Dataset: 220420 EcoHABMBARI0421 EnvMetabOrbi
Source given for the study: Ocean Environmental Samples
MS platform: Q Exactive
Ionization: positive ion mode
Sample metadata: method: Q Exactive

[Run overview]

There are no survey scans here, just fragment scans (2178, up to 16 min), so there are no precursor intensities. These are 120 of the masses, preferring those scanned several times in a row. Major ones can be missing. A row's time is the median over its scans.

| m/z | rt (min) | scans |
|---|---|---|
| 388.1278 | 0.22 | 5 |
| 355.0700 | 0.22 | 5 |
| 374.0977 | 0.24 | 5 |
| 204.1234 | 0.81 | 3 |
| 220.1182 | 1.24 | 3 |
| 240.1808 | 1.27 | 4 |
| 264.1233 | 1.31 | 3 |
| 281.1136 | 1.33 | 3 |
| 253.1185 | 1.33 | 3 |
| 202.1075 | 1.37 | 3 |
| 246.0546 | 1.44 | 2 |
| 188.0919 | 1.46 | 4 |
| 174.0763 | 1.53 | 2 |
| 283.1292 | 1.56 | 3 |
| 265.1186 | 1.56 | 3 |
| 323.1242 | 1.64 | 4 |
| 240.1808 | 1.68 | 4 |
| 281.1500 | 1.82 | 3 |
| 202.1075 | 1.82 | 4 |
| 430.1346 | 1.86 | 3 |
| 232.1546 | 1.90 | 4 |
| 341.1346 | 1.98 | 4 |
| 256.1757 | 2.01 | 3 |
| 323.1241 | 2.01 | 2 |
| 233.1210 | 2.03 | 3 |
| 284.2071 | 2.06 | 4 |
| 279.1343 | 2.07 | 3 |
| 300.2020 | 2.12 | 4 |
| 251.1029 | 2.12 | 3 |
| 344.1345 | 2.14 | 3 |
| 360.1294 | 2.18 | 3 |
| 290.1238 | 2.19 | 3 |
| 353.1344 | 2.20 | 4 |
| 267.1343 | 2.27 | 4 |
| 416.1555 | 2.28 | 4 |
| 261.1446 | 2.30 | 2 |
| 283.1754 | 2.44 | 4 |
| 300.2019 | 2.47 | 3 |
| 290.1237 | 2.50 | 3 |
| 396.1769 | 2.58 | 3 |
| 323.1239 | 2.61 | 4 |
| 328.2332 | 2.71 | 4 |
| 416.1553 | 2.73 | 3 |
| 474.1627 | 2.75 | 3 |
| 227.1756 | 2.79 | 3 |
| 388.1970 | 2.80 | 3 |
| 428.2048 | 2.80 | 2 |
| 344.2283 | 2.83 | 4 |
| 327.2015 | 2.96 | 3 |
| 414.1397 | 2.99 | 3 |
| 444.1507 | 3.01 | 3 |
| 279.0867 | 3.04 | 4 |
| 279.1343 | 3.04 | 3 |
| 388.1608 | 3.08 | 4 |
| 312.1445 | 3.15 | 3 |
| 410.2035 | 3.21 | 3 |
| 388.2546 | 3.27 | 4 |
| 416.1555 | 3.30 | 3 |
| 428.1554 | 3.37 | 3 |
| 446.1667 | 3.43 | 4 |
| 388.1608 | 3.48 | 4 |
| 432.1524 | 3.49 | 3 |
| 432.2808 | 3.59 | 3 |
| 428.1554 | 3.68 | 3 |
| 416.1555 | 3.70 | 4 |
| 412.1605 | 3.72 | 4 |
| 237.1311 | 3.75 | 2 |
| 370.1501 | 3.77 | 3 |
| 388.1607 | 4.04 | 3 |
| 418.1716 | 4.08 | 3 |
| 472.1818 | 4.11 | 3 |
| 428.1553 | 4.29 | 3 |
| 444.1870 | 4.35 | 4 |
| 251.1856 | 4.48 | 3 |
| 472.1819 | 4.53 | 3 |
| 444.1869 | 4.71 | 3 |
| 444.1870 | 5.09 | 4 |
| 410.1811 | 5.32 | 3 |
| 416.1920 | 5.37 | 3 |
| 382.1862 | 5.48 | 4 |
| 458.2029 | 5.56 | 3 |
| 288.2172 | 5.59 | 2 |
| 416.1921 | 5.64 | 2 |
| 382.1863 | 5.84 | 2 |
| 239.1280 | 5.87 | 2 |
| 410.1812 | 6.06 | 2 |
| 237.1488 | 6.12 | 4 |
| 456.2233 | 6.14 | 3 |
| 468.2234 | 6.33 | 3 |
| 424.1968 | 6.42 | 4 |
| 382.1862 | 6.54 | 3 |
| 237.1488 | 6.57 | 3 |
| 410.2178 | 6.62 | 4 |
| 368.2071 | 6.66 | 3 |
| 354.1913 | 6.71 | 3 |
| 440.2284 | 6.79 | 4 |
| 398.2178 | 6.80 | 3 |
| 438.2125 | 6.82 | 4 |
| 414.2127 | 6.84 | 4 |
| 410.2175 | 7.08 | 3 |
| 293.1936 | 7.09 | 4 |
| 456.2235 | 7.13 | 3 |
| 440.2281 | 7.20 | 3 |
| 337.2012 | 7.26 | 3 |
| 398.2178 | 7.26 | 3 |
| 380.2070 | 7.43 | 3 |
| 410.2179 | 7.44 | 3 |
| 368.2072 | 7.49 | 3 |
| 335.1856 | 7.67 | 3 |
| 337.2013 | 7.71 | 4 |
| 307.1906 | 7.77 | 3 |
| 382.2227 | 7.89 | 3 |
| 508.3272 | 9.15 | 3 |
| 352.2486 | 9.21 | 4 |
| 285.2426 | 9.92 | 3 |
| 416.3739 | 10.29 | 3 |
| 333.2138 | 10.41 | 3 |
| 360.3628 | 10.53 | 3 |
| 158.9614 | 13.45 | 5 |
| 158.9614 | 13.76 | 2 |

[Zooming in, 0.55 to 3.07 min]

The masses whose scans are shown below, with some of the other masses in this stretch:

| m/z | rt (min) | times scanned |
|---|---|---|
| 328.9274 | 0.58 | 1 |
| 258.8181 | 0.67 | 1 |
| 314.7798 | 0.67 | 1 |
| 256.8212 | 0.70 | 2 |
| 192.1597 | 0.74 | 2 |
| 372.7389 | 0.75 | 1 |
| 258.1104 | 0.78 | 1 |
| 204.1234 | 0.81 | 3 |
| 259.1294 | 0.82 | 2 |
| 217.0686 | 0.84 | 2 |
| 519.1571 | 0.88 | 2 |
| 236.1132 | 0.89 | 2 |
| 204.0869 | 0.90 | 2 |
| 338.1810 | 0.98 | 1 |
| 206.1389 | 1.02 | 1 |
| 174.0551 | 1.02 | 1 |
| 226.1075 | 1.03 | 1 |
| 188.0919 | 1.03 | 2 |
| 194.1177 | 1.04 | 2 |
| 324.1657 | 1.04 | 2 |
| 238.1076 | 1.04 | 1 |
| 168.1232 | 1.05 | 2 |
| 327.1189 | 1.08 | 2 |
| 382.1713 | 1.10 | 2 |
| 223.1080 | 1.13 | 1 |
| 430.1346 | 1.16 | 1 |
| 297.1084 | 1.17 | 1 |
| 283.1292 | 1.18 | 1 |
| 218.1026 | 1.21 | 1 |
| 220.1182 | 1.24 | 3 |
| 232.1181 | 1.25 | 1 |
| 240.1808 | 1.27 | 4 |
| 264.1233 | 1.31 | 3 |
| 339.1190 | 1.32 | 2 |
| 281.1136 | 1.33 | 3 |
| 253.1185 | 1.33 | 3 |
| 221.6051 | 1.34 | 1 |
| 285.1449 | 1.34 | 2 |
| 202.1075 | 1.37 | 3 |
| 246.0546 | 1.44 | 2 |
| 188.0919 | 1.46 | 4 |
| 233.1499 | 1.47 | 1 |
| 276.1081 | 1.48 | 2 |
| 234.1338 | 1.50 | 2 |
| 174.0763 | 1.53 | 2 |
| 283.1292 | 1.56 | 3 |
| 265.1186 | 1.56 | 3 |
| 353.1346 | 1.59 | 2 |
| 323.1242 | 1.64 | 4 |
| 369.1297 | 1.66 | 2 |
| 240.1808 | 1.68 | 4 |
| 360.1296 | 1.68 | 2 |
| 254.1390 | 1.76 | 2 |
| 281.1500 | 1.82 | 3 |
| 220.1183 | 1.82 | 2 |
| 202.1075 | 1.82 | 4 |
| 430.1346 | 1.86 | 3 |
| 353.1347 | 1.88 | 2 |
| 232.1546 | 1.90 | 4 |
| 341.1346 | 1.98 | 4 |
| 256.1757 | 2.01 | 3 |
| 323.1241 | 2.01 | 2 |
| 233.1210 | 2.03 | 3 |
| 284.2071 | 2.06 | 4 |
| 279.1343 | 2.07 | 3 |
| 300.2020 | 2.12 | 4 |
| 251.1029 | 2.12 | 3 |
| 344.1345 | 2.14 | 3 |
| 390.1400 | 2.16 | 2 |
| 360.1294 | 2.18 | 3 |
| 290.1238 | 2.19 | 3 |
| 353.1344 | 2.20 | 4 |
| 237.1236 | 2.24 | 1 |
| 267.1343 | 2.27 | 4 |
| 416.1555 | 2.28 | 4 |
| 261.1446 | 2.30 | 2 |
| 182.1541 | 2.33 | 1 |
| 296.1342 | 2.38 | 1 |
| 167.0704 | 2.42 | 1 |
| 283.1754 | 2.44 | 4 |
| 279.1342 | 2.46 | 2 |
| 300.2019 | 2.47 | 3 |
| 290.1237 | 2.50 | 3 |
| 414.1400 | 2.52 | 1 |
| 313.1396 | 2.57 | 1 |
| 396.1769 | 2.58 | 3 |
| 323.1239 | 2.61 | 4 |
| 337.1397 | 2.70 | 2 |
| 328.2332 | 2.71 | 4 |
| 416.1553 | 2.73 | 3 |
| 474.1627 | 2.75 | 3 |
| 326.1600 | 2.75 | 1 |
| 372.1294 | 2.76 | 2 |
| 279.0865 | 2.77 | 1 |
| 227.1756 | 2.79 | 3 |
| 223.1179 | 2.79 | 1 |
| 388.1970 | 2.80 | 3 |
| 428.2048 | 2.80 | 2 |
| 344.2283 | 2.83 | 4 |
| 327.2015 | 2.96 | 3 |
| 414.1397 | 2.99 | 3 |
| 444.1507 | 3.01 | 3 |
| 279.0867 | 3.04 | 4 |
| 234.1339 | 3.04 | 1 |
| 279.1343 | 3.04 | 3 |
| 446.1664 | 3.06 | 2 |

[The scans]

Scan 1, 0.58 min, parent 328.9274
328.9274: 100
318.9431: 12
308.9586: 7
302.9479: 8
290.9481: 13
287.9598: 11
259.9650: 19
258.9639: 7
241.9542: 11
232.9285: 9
Likely inorganic or metal-containing ion.

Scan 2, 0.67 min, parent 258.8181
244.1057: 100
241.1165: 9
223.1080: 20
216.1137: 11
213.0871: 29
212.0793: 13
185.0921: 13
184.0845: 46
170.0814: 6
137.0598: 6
Likely inorganic or metal-containing ion. A better scan would help confirm this.

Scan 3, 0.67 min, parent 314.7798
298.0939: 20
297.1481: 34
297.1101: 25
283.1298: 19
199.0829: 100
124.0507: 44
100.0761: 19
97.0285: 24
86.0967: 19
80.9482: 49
By mass alone: 100.0761 C5H10NO+, 97.0285 C5H5O2+, 86.0967 C5H12N+. Commonly read as 86.0967 (leucine or isoleucine immonium), though other structures fit.

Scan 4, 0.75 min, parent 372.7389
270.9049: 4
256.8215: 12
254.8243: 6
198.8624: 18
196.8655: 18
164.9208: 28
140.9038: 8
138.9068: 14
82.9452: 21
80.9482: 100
Likely inorganic or metal-containing ion.

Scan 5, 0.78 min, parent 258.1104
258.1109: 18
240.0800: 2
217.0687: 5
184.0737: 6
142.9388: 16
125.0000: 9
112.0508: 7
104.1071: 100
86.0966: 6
Fragment formulas: 184.0737 C5H15NO4P+, 125.0000 C2H6O4P+, 104.1071 C5H14NO+. The ion is C8H21NO6P+.

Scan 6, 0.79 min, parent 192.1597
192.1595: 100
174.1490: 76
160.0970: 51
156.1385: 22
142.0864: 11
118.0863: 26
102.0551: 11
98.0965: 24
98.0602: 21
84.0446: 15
Likely formula C9H21NO3 ([M+H]+, ion C9H22NO3+).

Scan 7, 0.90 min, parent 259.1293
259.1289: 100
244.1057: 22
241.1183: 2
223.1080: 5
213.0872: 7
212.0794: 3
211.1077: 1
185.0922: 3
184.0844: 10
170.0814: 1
Likely formula C11H18N2O5 ([M+H]+, ion C11H19N2O5+).
Ranked candidates for C11H18N2O5 [M+H]+:
  aplysiapalythine C, CN=C1CC(O)(CO)CC(NCC(=O)O)=C1OC: 0.29
  COC1=C(NC=C(O)CO)CC(O)(CO)CC1=N (in silico): 0.06
  something else: 0.65

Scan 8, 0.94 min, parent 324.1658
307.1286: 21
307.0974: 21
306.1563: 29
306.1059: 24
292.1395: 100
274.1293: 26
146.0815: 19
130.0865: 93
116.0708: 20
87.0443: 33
The ion is C13H26NO8+.

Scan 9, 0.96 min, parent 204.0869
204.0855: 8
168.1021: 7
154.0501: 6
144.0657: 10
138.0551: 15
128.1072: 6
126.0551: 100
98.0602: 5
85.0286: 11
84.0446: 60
The ion is C8H14NO5+. Possibly formed in the source.

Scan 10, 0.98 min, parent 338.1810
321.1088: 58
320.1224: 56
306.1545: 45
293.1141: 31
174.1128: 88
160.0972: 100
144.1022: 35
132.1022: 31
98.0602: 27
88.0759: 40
Likely formula C14H27NO8 ([M+H]+, ion C14H28NO8+). Class: Organooxygen compounds.

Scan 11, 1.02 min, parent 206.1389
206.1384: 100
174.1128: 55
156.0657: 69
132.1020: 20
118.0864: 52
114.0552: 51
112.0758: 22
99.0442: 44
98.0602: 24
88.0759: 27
The ion is C9H20NO4+.

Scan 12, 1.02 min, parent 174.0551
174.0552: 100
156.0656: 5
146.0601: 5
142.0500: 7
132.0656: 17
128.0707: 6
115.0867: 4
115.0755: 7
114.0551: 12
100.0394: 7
Likely formula C10H7NO2 ([M+H]+, ion C10H8NO2+).

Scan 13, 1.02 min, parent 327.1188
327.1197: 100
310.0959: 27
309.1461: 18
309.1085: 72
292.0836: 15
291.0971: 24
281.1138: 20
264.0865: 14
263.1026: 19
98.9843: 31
Assigned ions: 309.1085 C14H17N2O6+, 291.0971 C14H15N2O5+, 281.1138 C13H17N2O5+, 264.0865 C13H14NO5+, 263.1026 C13H15N2O4+. The ion is C14H19N2O7+.

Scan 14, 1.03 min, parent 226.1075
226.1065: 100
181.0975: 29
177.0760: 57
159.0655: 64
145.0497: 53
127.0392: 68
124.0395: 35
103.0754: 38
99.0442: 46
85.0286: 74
Formula only (level 4): C11H15NO4, [M+H]+.

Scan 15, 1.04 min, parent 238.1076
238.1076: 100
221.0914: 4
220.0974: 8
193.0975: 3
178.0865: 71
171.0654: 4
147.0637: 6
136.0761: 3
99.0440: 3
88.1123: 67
The ion is C12H16NO4+.

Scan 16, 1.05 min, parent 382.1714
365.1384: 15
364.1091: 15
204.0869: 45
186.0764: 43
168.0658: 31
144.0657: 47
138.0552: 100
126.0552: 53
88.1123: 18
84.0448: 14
Likely formula C15H27NO10 ([M+H]+, ion C15H28NO10+).

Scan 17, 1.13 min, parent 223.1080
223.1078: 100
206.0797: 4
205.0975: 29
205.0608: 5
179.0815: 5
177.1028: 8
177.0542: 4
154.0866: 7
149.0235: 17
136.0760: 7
Fragments: 205.0975 C11H13N2O2+, 177.1028 C10H13N2O+, 149.0235 C8H5O3+. The ion is C11H15N2O3+.

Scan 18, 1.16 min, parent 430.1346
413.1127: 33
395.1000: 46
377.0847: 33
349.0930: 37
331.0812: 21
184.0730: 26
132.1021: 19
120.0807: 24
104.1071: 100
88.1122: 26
The ion is C18H24NO11+.

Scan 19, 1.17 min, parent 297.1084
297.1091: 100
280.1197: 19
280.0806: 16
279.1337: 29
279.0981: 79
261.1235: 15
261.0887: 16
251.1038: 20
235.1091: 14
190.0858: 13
Fragments: 279.0981 C13H15N2O5+, 251.1038 C12H15N2O4+. The ion is C13H17N2O6+.

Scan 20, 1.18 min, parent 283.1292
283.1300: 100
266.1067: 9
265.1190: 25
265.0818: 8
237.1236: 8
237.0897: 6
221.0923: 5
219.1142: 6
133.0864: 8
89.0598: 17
The ion is C13H19N2O5+.

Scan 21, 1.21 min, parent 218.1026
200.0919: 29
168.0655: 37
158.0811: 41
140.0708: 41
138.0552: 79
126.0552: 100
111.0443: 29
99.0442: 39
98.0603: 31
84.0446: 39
The ion is C9H16NO5+. Possibly formed in the source.

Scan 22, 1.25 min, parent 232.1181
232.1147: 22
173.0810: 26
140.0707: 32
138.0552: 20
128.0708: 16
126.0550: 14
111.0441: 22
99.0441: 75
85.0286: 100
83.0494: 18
Peaks explained: 99.0441 C5H7O2+, 85.0286 C4H5O2+. The ion is C10H18NO5+.

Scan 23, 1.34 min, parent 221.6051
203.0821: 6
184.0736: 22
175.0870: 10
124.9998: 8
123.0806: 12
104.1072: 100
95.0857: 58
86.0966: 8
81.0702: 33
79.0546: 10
No annotation.

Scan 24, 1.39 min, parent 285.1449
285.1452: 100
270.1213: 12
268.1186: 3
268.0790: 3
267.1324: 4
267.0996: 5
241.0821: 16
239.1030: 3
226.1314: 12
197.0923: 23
Assigned ions: 268.1186 C13H18NO5+, 241.0821 C10H13N2O5+, 239.1030 C11H15N2O4+, 197.0923 C9H13N2O3+. The ion is C13H21N2O5+. Class: Carboxylic acids and derivatives.

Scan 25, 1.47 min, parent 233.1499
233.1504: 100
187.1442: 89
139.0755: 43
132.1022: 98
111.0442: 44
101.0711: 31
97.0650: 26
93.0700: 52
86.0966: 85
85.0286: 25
Assigned ions: 187.1442 C9H19N2O2+, 132.1022 C6H14NO2+, 86.0966 C5H12N+. Likely formula C10H20N2O4 ([M+H]+, ion C10H21N2O4+). Class: Carboxylic acids and derivatives.

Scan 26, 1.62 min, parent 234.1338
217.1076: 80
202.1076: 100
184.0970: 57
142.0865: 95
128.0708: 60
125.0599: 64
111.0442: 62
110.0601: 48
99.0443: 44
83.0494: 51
Assigned ions: 202.1076 C9H16NO4+, 142.0865 C7H12NO2+. The ion is C10H20NO5+.

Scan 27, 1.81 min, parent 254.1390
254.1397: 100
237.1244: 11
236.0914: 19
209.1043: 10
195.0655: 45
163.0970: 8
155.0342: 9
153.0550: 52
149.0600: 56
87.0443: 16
Likely formula C13H19NO4 ([M+H]+, ion C13H20NO4+).

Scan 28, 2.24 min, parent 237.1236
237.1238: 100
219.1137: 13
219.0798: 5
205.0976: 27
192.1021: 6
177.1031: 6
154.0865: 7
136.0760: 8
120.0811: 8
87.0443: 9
The ion is C12H17N2O3+.

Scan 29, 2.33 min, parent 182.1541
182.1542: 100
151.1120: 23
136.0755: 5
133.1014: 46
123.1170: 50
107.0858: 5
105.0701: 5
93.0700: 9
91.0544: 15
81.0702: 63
The ion is C11H20NO+.

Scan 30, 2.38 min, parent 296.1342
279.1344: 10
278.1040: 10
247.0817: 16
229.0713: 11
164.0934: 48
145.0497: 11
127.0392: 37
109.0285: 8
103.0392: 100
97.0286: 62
Peaks explained: 247.0817 C10H15O7+, 127.0392 C6H7O3+, 103.0392 C4H7O3+, 97.0286 C5H5O2+. Likely formula C11H18O8 ([M+NH4]+, ion C11H22NO8+).

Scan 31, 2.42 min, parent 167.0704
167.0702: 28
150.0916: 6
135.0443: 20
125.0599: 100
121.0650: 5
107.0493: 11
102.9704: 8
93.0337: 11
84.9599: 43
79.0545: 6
Peaks explained: 135.0443 C8H7O2+, 125.0599 C7H9O2+, 107.0493 C7H7O+, 93.0337 C6H5O+. The ion is C9H11O3+.

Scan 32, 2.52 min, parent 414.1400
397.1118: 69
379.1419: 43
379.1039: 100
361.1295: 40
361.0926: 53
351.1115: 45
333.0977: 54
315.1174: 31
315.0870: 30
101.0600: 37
Assigned ions: 379.1039 C18H19O9+, 361.0926 C18H17O8+, 333.0977 C17H17O7+. The ion is C18H24NO10+.

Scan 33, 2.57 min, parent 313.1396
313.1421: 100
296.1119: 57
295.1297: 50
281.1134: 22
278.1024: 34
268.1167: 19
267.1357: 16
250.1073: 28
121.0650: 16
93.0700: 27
Mass differences fit H2O to 295.1297, CH4O to 281.1134, H2O + NH3 to 278.1024. By mass alone: 121.0650 C8H9O+, 93.0700 C7H9+.

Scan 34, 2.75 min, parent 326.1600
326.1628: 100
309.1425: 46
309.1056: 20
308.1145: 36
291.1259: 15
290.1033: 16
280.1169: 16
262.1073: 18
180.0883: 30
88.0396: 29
By mass alone: 88.0396 C3H6NO2+.

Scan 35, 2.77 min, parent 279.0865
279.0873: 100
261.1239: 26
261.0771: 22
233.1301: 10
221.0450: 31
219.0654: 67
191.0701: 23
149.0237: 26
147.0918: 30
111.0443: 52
Assigned ions: 221.0450 C11H9O5+, 219.0654 C12H11O4+, 111.0443 C6H7O2+. Tentative composition C14H15O6+.

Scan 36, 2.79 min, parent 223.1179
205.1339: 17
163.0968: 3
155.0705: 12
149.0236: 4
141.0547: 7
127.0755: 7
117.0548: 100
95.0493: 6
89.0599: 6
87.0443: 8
Fragments: 155.0705 C8H11O3+, 117.0548 C5H9O3+. Likely formula C9H18O6 ([M+H]+, ion C9H19O6+).

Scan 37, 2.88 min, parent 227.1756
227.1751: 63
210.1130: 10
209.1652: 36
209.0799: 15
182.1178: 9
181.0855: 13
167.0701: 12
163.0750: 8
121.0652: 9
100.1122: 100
Tentative composition C12H23N2O2+.

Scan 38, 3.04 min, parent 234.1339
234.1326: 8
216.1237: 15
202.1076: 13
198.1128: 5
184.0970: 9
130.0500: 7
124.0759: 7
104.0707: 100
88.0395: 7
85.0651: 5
Assigned product ions: 216.1237 C10H18NO4+, 104.0707 C4H10NO2+. [M+H]+ of C10H19NO5; best candidate, uncertain: Methyl pantothenate, COC(=O)CCNC(=O)C(O)C(C)(C)CO. Class: Carboxylic acids and derivatives.
Ranked candidates for C10H19NO5 [M+H]+:
  Methyl pantothenate, COC(=O)CCNC(=O)C(O)C(C)(C)CO: 0.63
  something else: 0.37

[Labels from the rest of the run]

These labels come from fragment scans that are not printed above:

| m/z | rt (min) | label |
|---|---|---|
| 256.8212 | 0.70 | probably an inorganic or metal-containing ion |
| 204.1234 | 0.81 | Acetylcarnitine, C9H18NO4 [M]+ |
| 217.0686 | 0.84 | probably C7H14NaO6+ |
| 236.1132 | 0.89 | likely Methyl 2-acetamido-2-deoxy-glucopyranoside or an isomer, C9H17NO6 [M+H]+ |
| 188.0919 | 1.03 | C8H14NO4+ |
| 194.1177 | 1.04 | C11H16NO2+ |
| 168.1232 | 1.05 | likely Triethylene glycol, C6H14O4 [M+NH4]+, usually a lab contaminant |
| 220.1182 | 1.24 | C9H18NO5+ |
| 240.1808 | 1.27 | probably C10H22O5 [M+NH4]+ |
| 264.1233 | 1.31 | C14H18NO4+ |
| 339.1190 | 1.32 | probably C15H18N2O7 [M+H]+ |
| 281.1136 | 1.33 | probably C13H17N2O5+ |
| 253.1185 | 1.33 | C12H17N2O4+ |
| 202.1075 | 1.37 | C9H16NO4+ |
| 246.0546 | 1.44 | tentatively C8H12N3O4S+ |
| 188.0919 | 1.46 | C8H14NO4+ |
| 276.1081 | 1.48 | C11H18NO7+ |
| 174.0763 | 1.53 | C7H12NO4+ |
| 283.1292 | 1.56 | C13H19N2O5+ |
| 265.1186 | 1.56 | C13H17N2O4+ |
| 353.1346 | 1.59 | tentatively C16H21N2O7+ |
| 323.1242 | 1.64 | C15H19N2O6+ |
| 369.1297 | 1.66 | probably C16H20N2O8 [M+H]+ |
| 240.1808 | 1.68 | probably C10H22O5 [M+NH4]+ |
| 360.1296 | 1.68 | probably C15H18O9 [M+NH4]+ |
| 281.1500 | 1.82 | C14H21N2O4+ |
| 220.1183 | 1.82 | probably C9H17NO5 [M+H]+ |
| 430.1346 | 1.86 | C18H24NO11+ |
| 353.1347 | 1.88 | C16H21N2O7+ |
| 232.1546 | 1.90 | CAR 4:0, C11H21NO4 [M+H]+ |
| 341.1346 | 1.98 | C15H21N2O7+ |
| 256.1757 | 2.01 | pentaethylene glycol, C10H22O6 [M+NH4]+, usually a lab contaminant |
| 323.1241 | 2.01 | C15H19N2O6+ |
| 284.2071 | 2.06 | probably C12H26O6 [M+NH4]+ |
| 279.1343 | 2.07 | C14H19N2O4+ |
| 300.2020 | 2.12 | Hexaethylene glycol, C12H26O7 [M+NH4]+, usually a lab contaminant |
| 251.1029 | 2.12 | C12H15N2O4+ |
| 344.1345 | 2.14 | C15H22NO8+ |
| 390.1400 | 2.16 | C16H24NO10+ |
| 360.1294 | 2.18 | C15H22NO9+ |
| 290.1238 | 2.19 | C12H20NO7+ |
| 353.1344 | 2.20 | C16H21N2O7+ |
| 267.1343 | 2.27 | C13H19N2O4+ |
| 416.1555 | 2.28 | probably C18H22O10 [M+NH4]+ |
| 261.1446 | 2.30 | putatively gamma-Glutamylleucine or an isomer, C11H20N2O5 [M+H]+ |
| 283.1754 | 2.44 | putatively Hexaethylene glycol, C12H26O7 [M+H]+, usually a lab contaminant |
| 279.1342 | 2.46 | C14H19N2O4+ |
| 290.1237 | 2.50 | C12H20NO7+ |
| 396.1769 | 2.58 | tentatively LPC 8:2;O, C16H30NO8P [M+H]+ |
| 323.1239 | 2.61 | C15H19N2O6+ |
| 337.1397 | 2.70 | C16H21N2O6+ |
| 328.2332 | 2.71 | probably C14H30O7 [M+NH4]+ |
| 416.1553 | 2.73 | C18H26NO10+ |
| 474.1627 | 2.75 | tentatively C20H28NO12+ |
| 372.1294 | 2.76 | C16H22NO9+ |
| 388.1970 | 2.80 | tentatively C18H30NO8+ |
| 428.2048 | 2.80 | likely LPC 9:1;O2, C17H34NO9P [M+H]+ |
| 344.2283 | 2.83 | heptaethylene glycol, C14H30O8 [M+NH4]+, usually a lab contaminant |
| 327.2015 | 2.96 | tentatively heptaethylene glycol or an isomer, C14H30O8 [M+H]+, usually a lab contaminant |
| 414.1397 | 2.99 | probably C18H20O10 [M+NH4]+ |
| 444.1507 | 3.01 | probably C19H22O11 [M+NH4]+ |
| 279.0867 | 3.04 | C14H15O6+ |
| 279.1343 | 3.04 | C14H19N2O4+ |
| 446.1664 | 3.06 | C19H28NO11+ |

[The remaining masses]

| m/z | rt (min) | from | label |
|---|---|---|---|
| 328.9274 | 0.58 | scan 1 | probably an inorganic or metal-containing ion |
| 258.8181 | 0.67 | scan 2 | probably an inorganic or metal-containing ion |
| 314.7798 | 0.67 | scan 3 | not assigned |
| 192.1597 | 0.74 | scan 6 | probably C9H21NO3 [M+H]+ |
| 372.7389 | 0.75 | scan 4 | probably an inorganic or metal-containing ion |
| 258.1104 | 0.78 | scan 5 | C8H21NO6P+ |
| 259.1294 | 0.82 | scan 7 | probably C11H18N2O5 [M+H]+ |
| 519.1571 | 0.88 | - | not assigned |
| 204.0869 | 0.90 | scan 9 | C8H14NO5+ |
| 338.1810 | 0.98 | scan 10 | probably C14H27NO8 [M+H]+ |
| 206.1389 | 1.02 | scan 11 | C9H20NO4+ |
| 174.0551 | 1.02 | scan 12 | probably C10H7NO2 [M+H]+ |
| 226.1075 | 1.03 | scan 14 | probably C11H15NO4 [M+H]+ |
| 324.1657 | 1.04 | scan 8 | C13H26NO8+ |
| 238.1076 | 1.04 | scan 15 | C12H16NO4+ |
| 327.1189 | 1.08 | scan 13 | C14H19N2O7+ |
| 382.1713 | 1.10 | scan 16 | probably C15H27NO10 [M+H]+ |
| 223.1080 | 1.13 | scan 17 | C11H15N2O3+ |
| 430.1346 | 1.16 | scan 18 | C18H24NO11+ |
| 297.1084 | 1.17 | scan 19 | C13H17N2O6+ |
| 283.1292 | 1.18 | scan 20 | C13H19N2O5+ |
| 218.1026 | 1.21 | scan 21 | C9H16NO5+ |
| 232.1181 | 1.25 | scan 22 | C10H18NO5+ |
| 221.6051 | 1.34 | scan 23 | not assigned |
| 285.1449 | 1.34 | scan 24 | C13H21N2O5+ |
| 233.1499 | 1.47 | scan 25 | probably C10H20N2O4 [M+H]+ |
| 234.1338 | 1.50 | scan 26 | C10H20NO5+ |
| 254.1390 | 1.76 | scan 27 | probably C13H19NO4 [M+H]+ |
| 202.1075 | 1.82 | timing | probably [M+H-H2O]+ of the molecule that gives 220.1183 (C9H17NO5) |
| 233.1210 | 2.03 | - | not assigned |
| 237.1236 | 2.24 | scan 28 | C12H17N2O3+ |
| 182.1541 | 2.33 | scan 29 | C11H20NO+ |
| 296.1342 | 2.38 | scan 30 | probably C11H18O8 [M+NH4]+ |
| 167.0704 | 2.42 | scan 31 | C9H11O3+ |
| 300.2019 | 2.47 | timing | probably [M+NH4]+ of the molecule that gives 283.1754 (putatively Hexaethylene glycol), usually a lab contaminant |
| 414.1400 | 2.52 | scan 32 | C18H24NO10+ |
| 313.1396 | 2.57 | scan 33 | not assigned |
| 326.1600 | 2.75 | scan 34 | not assigned |
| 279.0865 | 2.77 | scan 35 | tentatively C14H15O6+ |
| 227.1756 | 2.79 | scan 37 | tentatively C12H23N2O2+ |
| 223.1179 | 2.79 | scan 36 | probably C9H18O6 [M+H]+ |
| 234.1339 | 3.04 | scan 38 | tentatively Methyl pantothenate, C10H19NO5 [M+H]+ |

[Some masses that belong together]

- At 1.82 min, 2 masses probably come from one molecule, C9H17NO5: 220.1183 [M+H]+ and 202.1075 [M+H-H2O]+.
- At 2.44 min, 2 masses probably come from one molecule, putatively Hexaethylene glycol (C12H26O7), usually a lab contaminant: 283.1754 [M+H]+ and 300.2019 [M+NH4]+.